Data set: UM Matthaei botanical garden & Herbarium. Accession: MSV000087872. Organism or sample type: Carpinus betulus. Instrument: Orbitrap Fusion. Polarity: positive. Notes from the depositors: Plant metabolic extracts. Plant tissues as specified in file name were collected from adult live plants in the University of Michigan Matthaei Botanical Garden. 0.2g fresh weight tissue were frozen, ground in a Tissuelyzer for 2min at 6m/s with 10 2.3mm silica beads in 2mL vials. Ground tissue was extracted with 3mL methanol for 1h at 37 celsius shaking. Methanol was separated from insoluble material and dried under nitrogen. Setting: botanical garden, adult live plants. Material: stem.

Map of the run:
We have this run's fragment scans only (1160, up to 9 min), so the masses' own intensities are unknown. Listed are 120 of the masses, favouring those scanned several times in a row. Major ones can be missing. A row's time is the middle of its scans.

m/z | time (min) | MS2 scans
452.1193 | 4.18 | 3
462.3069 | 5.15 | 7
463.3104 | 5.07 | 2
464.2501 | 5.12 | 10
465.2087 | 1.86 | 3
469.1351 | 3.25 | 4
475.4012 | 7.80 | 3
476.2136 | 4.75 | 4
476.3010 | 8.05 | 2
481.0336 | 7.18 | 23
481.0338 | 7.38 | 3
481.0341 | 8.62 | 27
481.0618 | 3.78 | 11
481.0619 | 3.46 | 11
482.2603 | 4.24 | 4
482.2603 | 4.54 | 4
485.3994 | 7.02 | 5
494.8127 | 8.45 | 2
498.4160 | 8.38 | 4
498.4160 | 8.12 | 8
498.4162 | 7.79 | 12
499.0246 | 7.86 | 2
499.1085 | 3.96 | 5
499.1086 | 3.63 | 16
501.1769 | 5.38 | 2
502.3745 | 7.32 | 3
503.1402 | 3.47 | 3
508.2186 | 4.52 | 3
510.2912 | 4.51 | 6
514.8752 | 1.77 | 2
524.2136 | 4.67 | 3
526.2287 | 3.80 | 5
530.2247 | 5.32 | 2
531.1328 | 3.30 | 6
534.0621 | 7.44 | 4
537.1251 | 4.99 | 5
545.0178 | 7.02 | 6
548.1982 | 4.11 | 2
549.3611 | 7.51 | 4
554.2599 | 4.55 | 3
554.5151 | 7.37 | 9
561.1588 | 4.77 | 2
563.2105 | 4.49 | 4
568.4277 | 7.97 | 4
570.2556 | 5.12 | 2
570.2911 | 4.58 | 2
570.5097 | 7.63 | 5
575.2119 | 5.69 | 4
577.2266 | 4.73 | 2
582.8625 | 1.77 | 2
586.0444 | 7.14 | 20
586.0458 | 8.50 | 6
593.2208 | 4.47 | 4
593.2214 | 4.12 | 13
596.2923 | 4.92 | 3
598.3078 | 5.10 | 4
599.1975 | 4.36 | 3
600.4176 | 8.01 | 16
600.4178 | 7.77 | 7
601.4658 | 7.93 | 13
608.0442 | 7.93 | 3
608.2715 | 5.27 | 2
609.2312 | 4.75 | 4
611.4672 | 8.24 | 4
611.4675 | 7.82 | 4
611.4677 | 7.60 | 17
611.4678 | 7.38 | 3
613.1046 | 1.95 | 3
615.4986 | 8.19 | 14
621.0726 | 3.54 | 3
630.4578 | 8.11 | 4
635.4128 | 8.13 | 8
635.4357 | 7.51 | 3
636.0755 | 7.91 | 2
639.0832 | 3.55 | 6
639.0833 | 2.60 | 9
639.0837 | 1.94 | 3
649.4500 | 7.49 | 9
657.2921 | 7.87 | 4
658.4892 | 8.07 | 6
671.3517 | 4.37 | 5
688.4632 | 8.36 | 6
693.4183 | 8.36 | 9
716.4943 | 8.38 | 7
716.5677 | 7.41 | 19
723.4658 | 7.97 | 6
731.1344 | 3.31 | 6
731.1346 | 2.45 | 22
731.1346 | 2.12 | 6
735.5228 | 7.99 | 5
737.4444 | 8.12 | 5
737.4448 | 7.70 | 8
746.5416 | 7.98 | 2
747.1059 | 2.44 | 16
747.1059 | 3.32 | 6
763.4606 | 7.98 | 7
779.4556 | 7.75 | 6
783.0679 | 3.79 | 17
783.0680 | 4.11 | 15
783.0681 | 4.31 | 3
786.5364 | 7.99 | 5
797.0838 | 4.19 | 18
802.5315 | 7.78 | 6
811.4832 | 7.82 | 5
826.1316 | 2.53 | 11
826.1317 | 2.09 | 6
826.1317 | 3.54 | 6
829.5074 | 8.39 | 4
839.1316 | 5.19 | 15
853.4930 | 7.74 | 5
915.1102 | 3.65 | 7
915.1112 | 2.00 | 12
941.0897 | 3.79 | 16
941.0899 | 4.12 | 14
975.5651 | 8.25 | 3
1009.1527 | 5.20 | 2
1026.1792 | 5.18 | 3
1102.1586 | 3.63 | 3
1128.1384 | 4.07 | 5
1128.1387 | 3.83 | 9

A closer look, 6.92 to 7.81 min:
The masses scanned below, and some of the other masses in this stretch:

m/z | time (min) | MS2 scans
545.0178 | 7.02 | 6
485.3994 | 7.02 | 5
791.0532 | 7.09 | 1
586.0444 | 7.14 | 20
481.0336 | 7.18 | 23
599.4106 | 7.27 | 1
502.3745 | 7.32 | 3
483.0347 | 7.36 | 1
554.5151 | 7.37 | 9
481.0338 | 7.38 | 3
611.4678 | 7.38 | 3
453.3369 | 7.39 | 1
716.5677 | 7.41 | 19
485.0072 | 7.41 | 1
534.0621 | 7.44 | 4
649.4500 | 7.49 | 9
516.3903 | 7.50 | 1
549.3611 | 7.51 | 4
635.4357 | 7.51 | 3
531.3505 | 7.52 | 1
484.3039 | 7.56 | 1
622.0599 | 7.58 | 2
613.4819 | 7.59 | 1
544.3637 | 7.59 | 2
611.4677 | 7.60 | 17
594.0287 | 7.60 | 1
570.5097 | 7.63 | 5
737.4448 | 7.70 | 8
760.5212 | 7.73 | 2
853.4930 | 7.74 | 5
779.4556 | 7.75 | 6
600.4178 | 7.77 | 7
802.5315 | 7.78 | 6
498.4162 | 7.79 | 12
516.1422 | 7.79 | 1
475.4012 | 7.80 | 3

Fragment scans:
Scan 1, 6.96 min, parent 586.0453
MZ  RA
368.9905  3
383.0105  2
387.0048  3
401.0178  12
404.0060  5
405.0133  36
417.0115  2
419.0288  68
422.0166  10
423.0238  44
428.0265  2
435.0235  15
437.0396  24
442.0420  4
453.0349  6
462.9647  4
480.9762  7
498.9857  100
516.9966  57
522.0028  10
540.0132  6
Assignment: Formula candidates: C15H23N3NaO16P2+ 0.11.

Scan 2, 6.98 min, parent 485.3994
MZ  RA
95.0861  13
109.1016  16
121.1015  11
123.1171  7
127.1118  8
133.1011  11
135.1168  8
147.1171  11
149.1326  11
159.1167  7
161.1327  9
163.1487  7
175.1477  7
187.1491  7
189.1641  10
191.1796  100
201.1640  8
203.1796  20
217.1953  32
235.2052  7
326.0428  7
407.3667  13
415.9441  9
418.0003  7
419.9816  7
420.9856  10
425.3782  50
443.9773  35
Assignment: Ion C32H53O3+, likely [M+H]+ of C32H52O3; structure open. Class: Prenol lipids.
Peaks: m/z 425.3782 C30H49O+ | m/z 407.3667 C30H47+ | m/z 235.2052 C16H27O+ | m/z 217.1953 C16H25+ | m/z 203.1796 C15H23+ | m/z 201.1640 C15H21+ | m/z 191.1796 C14H23+ | m/z 189.1641 C14H21+ | m/z 187.1491 C14H19+ | m/z 175.1477 C13H19+ | m/z 163.1487 C12H19+ | m/z 161.1327 C12H17+ | m/z 159.1167 C12H15+ | m/z 149.1326 C11H17+ | m/z 147.1171 C11H15+ | m/z 135.1168 C10H15+ | m/z 133.1011 C10H13+ | m/z 127.1118 C8H15O+ | m/z 123.1171 C9H15+ | m/z 121.1015 C9H13+ | m/z 109.1016 C8H13+ | m/z 95.0861 C7H11+

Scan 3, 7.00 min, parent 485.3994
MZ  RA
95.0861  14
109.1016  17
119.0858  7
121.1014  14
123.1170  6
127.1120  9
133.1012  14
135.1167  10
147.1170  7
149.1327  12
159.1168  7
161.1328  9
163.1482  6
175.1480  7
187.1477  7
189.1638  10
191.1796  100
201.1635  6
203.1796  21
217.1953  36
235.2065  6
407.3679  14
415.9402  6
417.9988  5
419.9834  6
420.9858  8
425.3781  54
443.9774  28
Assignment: Ion C32H53O3+, likely [M+H]+ of C32H52O3; structure open. Class: Prenol lipids.
Peaks: m/z 425.3781 C30H49O+ | m/z 407.3679 C30H47+ | m/z 235.2065 C16H27O+ | m/z 217.1953 C16H25+ | m/z 203.1796 C15H23+ | m/z 201.1635 C15H21+ | m/z 191.1796 C14H23+ | m/z 189.1638 C14H21+ | m/z 187.1477 C14H19+ | m/z 175.1480 C13H19+ | m/z 163.1482 C12H19+ | m/z 161.1328 C12H17+ | m/z 159.1168 C12H15+ | m/z 149.1327 C11H17+ | m/z 147.1170 C11H15+ | m/z 135.1167 C10H15+ | m/z 133.1012 C10H13+ | m/z 127.1120 C8H15O+ | m/z 123.1170 C9H15+ | m/z 121.1014 C9H13+ | m/z 119.0858 C9H11+ | m/z 109.1016 C8H13+ | m/z 95.0861 C7H11+

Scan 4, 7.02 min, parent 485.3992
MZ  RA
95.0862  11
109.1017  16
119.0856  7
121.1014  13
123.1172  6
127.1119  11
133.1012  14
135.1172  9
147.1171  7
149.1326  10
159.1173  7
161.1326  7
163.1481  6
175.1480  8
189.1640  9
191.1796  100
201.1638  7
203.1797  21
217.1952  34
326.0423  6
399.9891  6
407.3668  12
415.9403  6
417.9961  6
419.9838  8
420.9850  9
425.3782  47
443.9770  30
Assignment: Ion C32H53O3+, likely [M+H]+ of C32H52O3; structure open.
Peaks: m/z 425.3782 C30H49O+ | m/z 407.3668 C30H47+ | m/z 217.1952 C16H25+ | m/z 203.1797 C15H23+ | m/z 201.1638 C15H21+ | m/z 191.1796 C14H23+ | m/z 189.1640 C14H21+ | m/z 175.1480 C13H19+ | m/z 163.1481 C12H19+ | m/z 161.1326 C12H17+ | m/z 159.1173 C12H15+ | m/z 149.1326 C11H17+ | m/z 147.1171 C11H15+ | m/z 135.1172 C10H15+ | m/z 133.1012 C10H13+ | m/z 127.1119 C8H15O+ | m/z 123.1172 C9H15+ | m/z 121.1014 C9H13+ | m/z 119.0856 C9H11+ | m/z 109.1017 C8H13+ | m/z 95.0862 C7H11+

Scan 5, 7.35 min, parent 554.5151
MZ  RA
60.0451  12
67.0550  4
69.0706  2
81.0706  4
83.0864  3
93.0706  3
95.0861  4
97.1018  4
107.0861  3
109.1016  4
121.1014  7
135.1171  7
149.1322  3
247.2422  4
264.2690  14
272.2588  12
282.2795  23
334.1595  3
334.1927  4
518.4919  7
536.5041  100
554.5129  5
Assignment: The ion is C34H68NO4+. Class: Sphingolipids.
Peaks: m/z 554.5129 precursor | m/z 536.5041 C34H66NO3+ | m/z 518.4919 C34H64NO2+ | m/z 282.2795 C18H36NO+ | m/z 272.2588 C16H34NO2+ | m/z 264.2690 C18H34N+ | m/z 247.2422 C18H31+ | m/z 135.1171 C10H15+ | m/z 121.1014 C9H13+ | m/z 95.0861 C7H11+ | m/z 81.0706 C6H9+ | m/z 67.0550 C5H7+ | m/z 60.0451 C2H6NO+

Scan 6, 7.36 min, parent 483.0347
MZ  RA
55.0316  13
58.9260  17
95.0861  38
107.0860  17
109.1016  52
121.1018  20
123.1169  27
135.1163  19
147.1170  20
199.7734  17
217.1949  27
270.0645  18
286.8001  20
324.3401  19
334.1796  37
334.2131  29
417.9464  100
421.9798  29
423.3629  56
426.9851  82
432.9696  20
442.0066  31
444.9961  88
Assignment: Small ions: 147.1170 C11H15+, 135.1163 C10H15+, 123.1169 C9H15+, 121.1018 C9H13+, 109.1016 C8H13+, 107.0860 C8H11+, 95.0861 C7H11+.

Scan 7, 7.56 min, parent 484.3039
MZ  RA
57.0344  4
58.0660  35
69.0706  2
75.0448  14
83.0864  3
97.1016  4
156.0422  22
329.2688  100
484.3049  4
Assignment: Small ions: 75.0448 C3H7O2+, 58.0660 C3H8N+. Formula candidates: C22H47NO8P+ 0.45; C29H42NO5+ 0.16.

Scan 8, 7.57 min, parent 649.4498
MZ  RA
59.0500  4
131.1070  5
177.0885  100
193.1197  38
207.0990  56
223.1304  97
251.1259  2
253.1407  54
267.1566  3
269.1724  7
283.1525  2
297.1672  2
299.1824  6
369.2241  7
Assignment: Ion formula probably C32H66NaO11+. This ion alone may not settle the call.
Peaks: m/z 299.1824 C14H28NaO5+ | m/z 269.1724 C13H26NaO4+ | m/z 131.1070 C7H15O2+

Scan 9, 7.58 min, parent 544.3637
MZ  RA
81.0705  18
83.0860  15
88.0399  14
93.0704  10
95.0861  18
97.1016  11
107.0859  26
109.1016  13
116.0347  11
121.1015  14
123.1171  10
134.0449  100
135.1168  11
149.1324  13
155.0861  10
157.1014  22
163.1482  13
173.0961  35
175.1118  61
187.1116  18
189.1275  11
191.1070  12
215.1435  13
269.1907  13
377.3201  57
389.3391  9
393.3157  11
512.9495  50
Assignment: Ion C32H50NO6+, likely [M+H]+ of C32H49NO6; structure open.
Peaks: m/z 393.3157 C28H41O+ | m/z 377.3201 C28H41+ | m/z 269.1907 C19H25O+ | m/z 215.1435 C15H19O+ | m/z 191.1070 C12H15O2+ | m/z 189.1275 C13H17O+ | m/z 187.1116 C13H15O+ | m/z 175.1118 C12H15O+ | m/z 173.0961 C12H13O+ | m/z 163.1482 C12H19+ | m/z 157.1014 C12H13+ | m/z 155.0861 C12H11+ | m/z 149.1324 C11H17+ | m/z 135.1168 C10H15+ | m/z 134.0449 C4H8NO4+ | m/z 123.1171 C9H15+ | m/z 121.1015 C9H13+ | m/z 116.0347 C4H6NO3+ | m/z 109.1016 C8H13+ | m/z 107.0859 C8H11+ | m/z 97.1016 C7H13+ | m/z 95.0861 C7H11+ | m/z 93.0704 C7H9+ | m/z 88.0399 C3H6NO2+ | m/z 83.0860 C6H11+ | m/z 81.0705 C6H9+

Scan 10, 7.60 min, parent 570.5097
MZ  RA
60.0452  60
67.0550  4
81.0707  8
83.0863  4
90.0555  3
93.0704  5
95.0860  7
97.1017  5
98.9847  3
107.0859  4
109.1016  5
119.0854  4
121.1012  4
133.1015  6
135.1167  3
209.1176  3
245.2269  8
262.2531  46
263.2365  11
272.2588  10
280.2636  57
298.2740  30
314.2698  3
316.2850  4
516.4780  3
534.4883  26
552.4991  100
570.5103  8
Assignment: Ion C34H68NO5+, likely [M+H]+ of C34H67NO5; structure open.
Peaks: m/z 570.5103 precursor | m/z 552.4991 C34H66NO4+ | m/z 534.4883 C34H64NO3+ | m/z 298.2740 C18H36NO2+ | m/z 280.2636 C18H34NO+ | m/z 272.2588 C16H34NO2+ | m/z 263.2365 C18H31O+ | m/z 262.2531 C18H32N+ | m/z 245.2269 C18H29+ | m/z 133.1015 C10H13+ | m/z 109.1016 C8H13+ | m/z 97.1017 C7H13+ | m/z 95.0860 C7H11+ | m/z 93.0704 C7H9+ | m/z 81.0707 C6H9+ | m/z 67.0550 C5H7+ | m/z 60.0452 C2H6NO+

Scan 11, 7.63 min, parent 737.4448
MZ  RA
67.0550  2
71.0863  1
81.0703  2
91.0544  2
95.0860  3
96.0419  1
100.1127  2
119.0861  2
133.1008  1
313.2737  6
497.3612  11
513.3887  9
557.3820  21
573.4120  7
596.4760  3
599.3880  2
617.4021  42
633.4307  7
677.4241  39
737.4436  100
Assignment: Ion C38H66NaO12+, likely [M+Na]+ of C38H66O12; structure open.
Peaks: m/z 737.4436 precursor | m/z 677.4241 C36H62NaO10+ | m/z 617.4021 C34H58NaO8+ | m/z 573.4120 C33H58NaO6+ | m/z 557.3820 C32H54NaO6+ | m/z 497.3612 C30H50NaO4+ | m/z 313.2737 C19H37O3+ | m/z 119.0861 C9H11+ | m/z 95.0860 C7H11+ | m/z 91.0544 C7H7+ | m/z 81.0703 C6H9+ | m/z 67.0550 C5H7+

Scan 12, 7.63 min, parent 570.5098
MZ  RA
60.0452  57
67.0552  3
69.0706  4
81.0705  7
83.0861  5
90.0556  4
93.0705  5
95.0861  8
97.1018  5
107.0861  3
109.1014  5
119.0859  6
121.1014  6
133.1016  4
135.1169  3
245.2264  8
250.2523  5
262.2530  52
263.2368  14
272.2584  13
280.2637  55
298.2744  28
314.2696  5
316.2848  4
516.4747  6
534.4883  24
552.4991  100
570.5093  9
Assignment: Ion C34H68NO5+, likely [M+H]+ of C34H67NO5; structure open.
Peaks: m/z 570.5093 precursor | m/z 552.4991 C34H66NO4+ | m/z 534.4883 C34H64NO3+ | m/z 316.2848 C18H38NO3+ | m/z 314.2696 C18H36NO3+ | m/z 298.2744 C18H36NO2+ | m/z 280.2637 C18H34NO+ | m/z 272.2584 C16H34NO2+ | m/z 263.2368 C18H31O+ | m/z 262.2530 C18H32N+ | m/z 250.2523 C17H32N+ | m/z 245.2264 C18H29+ | m/z 133.1016 C10H13+ | m/z 121.1014 C9H13+ | m/z 119.0859 C9H11+ | m/z 109.1014 C8H13+ | m/z 97.1018 C7H13+ | m/z 95.0861 C7H11+ | m/z 93.0705 C7H9+ | m/z 83.0861 C6H11+ | m/z 81.0705 C6H9+ | m/z 60.0452 C2H6NO+

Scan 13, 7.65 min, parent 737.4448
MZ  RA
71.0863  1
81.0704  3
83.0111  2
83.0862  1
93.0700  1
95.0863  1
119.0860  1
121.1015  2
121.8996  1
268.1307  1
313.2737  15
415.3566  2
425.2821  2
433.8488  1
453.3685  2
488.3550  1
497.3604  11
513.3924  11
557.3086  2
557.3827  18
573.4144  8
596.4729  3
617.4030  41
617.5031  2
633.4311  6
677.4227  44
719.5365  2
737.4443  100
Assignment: Ion C38H66NaO12+, likely [M+Na]+ of C38H66O12; structure open.
Peaks: m/z 737.4443 precursor | m/z 677.4227 C36H62NaO10+ | m/z 633.4311 C35H62NaO8+ | m/z 557.3827 C32H54NaO6+ | m/z 497.3604 C30H50NaO4+ | m/z 453.3685 C29H50NaO2+ | m/z 313.2737 C19H37O3+ | m/z 121.1015 C9H13+ | m/z 81.0704 C6H9+

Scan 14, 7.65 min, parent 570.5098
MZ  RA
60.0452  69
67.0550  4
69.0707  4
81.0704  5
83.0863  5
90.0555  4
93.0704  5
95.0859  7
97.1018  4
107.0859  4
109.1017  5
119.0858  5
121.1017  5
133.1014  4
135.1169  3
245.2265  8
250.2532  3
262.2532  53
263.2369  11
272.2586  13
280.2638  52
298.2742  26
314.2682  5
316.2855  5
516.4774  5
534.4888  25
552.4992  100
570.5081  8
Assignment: Ion C34H68NO5+, likely [M+H]+ of C34H67NO5; structure open.
Peaks: m/z 570.5081 precursor | m/z 552.4992 C34H66NO4+ | m/z 534.4888 C34H64NO3+ | m/z 516.4774 C34H62NO2+ | m/z 316.2855 C18H38NO3+ | m/z 314.2682 C18H36NO3+ | m/z 298.2742 C18H36NO2+ | m/z 280.2638 C18H34NO+ | m/z 272.2586 C16H34NO2+ | m/z 263.2369 C18H31O+ | m/z 262.2532 C18H32N+ | m/z 245.2265 C18H29+ | m/z 133.1014 C10H13+ | m/z 121.1017 C9H13+ | m/z 119.0858 C9H11+ | m/z 109.1017 C8H13+ | m/z 95.0859 C7H11+ | m/z 93.0704 C7H9+ | m/z 83.0863 C6H11+ | m/z 81.0704 C6H9+ | m/z 60.0452 C2H6NO+

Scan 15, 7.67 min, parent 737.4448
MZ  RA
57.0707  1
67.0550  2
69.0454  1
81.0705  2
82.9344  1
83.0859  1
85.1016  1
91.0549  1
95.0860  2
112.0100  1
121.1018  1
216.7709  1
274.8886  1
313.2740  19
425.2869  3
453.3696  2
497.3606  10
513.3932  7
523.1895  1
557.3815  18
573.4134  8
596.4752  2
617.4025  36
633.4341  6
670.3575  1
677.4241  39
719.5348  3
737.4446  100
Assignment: Ion C38H66NaO12+, likely [M+Na]+ of C38H66O12; structure open.
Peaks: m/z 737.4446 precursor | m/z 677.4241 C36H62NaO10+ | m/z 557.3815 C32H54NaO6+ | m/z 497.3606 C30H50NaO4+ | m/z 453.3696 C29H50NaO2+ | m/z 425.2869 C22H42NaO6+ | m/z 313.2740 C19H37O3+ | m/z 95.0860 C7H11+ | m/z 81.0705 C6H9+ | m/z 67.0550 C5H7+

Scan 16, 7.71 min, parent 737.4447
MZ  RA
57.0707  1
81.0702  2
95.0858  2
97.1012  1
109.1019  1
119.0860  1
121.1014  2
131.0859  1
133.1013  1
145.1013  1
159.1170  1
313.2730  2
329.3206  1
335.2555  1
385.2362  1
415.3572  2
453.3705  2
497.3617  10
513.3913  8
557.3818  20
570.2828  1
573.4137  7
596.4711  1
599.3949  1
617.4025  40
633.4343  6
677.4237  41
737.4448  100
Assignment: Ion C38H66NaO12+, likely [M+Na]+ of C38H66O12; structure open.
Peaks: m/z 737.4448 precursor | m/z 677.4237 C36H62NaO10+ | m/z 557.3818 C32H54NaO6+ | m/z 513.3913 C31H54NaO4+ | m/z 497.3617 C30H50NaO4+ | m/z 453.3705 C29H50NaO2+ | m/z 313.2730 C19H37O3+ | m/z 95.0858 C7H11+ | m/z 81.0702 C6H9+

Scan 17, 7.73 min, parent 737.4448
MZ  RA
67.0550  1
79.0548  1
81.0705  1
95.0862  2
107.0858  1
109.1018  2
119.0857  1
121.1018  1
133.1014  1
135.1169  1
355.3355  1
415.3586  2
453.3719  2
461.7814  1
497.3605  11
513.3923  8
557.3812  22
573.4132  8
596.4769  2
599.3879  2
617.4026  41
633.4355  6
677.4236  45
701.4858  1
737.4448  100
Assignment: Ion C38H66NaO12+, likely [M+Na]+ of C38H66O12; structure open.
Peaks: m/z 737.4448 precursor | m/z 677.4236 C36H62NaO10+ | m/z 557.3812 C32H54NaO6+ | m/z 497.3605 C30H50NaO4+ | m/z 109.1018 C8H13+ | m/z 95.0862 C7H11+

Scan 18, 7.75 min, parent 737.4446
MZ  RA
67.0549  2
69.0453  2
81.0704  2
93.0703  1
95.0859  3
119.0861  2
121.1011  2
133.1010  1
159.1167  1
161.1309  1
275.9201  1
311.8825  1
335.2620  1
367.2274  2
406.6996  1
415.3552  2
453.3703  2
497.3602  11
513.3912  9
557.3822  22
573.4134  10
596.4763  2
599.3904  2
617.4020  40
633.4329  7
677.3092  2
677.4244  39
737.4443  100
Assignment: Ion C38H66NaO12+, likely [M+Na]+ of C38H66O12; structure open.
Peaks: m/z 737.4443 precursor | m/z 677.4244 C36H62NaO10+ | m/z 633.4329 C35H62NaO8+ | m/z 617.4020 C34H58NaO8+ | m/z 599.3904 C34H56NaO7+ | m/z 557.3822 C32H54NaO6+ | m/z 513.3912 C31H54NaO4+ | m/z 497.3602 C30H50NaO4+ | m/z 453.3703 C29H50NaO2+ | m/z 415.3552 C26H48NaO2+ | m/z 121.1011 C9H13+ | m/z 119.0861 C9H11+ | m/z 95.0859 C7H11+ | m/z 67.0549 C5H7+

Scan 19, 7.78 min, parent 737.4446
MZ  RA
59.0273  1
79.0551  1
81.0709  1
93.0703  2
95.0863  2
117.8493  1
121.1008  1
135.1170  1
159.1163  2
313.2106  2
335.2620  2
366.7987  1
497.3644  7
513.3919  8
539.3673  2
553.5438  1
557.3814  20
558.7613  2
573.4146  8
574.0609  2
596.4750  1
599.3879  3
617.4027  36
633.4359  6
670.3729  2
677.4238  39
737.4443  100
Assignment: Ion C38H66NaO12+, likely [M+Na]+ of C38H66O12; structure open.
Peaks: m/z 737.4443 precursor | m/z 677.4238 C36H62NaO10+ | m/z 557.3814 C32H54NaO6+ | m/z 95.0863 C7H11+ | m/z 93.0703 C7H9+

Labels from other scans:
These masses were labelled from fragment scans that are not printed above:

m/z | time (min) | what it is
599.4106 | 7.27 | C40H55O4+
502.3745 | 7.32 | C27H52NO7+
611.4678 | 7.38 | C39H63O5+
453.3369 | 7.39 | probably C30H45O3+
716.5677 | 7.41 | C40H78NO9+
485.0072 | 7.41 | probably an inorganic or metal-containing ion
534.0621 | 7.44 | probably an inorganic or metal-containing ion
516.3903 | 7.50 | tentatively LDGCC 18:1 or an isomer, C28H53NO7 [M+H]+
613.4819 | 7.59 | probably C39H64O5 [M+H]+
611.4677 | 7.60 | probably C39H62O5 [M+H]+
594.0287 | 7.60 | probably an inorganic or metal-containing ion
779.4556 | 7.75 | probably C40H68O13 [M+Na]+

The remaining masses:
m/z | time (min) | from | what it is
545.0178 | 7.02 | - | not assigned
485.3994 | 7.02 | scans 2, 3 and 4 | probably C32H52O3 [M+H]+
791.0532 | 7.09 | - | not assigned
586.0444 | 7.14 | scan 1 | not assigned
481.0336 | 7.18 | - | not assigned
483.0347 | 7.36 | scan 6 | not assigned
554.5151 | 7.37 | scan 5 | C34H68NO4+
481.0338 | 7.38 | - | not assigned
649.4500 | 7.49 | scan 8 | tentatively C32H66NaO11+
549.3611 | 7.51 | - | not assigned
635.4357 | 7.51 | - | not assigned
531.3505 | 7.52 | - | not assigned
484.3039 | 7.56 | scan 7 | not assigned
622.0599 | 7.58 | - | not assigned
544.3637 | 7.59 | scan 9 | probably C32H49NO6 [M+H]+
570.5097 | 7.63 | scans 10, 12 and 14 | probably C34H67NO5 [M+H]+
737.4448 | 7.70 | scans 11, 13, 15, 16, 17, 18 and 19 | probably C38H66O12 [M+Na]+
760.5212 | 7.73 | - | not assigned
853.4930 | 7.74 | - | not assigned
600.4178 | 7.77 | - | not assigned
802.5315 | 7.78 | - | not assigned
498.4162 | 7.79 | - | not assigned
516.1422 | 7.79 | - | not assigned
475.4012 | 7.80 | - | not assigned